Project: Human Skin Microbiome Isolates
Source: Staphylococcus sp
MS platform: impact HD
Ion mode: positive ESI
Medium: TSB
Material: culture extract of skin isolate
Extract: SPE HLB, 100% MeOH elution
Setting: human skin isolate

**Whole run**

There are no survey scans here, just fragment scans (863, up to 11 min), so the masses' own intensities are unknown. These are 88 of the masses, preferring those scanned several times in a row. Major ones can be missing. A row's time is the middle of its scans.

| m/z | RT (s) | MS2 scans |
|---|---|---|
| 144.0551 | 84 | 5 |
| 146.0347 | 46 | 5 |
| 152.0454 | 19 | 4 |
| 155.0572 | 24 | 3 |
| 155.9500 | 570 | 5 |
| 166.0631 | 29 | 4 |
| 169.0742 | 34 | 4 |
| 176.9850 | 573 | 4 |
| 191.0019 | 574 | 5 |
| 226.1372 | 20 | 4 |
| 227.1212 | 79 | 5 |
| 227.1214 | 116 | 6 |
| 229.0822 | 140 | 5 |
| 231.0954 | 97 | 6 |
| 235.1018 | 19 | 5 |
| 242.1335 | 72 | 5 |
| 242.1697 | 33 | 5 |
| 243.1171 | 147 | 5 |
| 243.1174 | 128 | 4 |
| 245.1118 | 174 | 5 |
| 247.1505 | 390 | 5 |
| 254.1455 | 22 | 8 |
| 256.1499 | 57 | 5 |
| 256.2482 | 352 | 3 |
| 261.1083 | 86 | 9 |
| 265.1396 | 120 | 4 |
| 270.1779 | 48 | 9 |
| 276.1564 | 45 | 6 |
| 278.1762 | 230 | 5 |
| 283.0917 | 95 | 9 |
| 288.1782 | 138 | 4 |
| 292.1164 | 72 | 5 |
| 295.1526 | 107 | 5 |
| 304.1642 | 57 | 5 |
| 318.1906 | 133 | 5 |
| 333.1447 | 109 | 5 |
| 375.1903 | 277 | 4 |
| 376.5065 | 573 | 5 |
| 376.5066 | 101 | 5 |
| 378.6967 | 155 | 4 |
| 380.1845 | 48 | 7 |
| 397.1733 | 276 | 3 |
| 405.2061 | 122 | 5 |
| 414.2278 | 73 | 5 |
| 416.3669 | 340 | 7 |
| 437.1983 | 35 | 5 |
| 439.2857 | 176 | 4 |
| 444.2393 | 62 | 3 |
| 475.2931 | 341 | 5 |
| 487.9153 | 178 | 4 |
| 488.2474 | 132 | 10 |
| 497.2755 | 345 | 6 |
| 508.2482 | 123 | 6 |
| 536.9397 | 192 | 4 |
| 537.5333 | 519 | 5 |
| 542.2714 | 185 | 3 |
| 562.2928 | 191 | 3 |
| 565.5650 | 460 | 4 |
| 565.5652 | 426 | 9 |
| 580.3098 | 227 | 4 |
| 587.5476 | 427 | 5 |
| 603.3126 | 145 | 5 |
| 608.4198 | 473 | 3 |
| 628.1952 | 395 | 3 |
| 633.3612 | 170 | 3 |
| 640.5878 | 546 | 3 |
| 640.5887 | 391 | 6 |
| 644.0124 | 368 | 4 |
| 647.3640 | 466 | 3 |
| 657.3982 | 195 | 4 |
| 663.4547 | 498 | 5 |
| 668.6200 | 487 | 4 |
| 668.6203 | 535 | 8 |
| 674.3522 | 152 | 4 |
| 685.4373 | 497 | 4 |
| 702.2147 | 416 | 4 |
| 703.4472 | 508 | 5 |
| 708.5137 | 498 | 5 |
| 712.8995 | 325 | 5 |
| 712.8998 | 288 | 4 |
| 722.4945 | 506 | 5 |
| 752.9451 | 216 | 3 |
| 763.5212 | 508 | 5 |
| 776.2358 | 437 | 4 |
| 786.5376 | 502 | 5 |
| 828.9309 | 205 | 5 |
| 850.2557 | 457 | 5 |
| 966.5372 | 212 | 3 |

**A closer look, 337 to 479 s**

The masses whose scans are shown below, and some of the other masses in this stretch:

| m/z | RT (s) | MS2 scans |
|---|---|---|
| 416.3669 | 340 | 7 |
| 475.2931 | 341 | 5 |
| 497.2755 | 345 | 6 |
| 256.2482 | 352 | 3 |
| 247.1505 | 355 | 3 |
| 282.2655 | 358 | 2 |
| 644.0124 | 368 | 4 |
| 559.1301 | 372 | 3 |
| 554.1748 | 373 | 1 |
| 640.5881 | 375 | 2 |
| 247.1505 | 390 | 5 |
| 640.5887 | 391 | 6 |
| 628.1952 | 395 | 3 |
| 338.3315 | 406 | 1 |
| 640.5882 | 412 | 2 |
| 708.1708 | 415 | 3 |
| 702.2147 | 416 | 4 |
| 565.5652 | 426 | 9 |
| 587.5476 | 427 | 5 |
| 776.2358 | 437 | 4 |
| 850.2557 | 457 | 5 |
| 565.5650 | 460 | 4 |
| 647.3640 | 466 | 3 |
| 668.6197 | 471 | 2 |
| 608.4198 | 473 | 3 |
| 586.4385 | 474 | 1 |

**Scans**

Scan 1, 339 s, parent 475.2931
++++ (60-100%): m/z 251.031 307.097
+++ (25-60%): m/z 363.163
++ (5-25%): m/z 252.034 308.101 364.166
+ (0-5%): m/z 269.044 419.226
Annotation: Tentative composition C26H35N8O+. This ion alone may not settle the call. Much of the strong signal is not assigned to this ion.

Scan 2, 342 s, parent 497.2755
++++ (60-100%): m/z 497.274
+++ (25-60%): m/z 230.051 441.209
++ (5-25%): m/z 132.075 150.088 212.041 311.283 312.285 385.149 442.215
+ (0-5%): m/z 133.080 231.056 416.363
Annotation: Tentative composition C26H34N8NaO+. A better scan would help confirm this.

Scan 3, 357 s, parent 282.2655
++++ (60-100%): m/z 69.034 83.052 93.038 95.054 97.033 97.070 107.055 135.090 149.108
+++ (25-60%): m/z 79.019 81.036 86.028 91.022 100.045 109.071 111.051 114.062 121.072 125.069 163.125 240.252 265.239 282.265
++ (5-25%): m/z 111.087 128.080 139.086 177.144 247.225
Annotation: Neutral losses: NH3 to 265.239. No confident formula. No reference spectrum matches.

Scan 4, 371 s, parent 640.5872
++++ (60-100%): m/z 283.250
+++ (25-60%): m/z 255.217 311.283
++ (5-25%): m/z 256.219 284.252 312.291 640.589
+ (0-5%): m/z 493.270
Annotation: Tentative composition C39H78NO5+. Confidence 0.69.

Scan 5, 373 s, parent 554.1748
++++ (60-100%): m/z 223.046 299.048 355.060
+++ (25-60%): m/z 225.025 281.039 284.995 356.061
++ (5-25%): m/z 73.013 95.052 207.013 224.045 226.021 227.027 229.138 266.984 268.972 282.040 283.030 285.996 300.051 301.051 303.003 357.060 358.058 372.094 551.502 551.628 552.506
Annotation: Tentative composition C26H29ClN7O3S+. This ion alone may not settle the call. Confidence 0.65.
Peak formulas, by exact mass:
  372.094: C19H19ClN3OS+
  357.060: C19H16ClNO2S+•
  284.995: C8H6ClN6O2S+
  229.138: C11H21N2OS+
  225.025: C10H10ClN2S+

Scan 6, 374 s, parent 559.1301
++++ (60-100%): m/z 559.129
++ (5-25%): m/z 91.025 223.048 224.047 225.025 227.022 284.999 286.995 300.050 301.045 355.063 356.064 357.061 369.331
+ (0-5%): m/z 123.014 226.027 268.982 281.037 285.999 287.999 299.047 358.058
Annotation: Tentative composition C26H25ClN6NaO3S+. A better scan would help confirm this. Confidence 0.69.
Peak formulas, by exact mass:
  559.129: C26H25ClN6NaO3S+ (precursor)
  287.999: C13H7ClN3OS+
  285.999: C11H6ClN3NaO3+
  225.025: C10H10ClN2S+
  123.014: C6H5NS+•
Structure candidates for C26H25ClN6O3S [M+Na]+, most likely first:
  N#CCCN(C1CCCC1)S(=O)(=O)c1ccc(Nc2ncc3c(n2)-c2ccc(Cl)cc2NC(=O)C3)cc1 (0.08)
  [C-]#[N+]CCN(C1CCCC1)S(=O)(=O)c1ccc(Nc2ncc3c(n2)-c2ccc(Cl)cc2NC(=O)C3)cc1 (0.03)
  none of these (0.89)

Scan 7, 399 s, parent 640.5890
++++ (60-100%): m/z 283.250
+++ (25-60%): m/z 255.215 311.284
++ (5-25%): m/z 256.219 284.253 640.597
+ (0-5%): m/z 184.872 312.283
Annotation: Tentative composition C39H78NO5+. Confidence 0.69.

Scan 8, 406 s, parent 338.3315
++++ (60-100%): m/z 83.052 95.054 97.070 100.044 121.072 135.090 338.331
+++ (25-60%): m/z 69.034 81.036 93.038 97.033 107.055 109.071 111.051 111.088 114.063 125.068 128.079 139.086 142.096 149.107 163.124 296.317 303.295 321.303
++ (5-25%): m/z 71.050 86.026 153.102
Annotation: Neutral losses: NH3 to 321.303, H2O + NH3 to 303.295. No confident formula. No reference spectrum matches.

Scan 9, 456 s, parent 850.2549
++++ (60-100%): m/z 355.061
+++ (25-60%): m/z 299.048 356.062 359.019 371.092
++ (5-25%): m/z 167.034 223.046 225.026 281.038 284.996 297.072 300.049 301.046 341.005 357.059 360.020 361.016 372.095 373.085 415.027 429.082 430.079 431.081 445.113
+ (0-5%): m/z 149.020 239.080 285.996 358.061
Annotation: Tentative composition C42H44NO18+. This ion alone may not settle the call. Confidence 0.77.
Peak formulas, by exact mass:
  445.113: C22H21O10+
  431.081: C17H19O13+
  429.082: C21H17O10+
  371.092: C23H15O5+
  284.996: C6H7NO12+•
  167.034: C8H7O4+

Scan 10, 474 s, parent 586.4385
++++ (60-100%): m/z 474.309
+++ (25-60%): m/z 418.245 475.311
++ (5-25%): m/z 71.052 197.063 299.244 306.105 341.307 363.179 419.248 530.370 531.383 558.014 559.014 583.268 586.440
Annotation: Tentative composition C36H61NO3P+. A better scan would help confirm this.

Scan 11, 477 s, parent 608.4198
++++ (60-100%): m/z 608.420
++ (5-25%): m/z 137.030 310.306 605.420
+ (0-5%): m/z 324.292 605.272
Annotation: Tentative composition C31H64NO6P2+. A better scan would help confirm this.

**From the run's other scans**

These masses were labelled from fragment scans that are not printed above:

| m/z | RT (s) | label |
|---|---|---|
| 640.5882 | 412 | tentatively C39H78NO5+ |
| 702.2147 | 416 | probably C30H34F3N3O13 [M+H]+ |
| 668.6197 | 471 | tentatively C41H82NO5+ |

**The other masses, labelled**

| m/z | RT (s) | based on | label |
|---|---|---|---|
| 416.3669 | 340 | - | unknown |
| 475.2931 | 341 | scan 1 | tentatively C26H35N8O+ (the spectrum may be mixed) |
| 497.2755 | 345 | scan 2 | tentatively C26H34N8NaO+ |
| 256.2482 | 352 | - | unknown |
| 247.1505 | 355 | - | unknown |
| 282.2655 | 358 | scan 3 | unknown |
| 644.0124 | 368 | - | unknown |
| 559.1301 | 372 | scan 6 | tentatively C26H25ClN6NaO3S+ |
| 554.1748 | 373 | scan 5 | tentatively C26H29ClN7O3S+ |
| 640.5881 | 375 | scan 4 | tentatively C39H78NO5+ |
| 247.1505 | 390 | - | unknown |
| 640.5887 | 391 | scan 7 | tentatively C39H78NO5+ |
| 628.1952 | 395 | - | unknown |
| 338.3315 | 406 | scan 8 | unknown |
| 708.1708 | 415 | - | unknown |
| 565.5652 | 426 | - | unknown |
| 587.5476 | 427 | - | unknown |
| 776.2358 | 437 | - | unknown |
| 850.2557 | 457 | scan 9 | tentatively C42H44NO18+ |
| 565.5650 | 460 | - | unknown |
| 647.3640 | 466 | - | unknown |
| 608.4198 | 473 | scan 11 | tentatively C31H64NO6P2+ |
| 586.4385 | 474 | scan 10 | tentatively C36H61NO3P+ |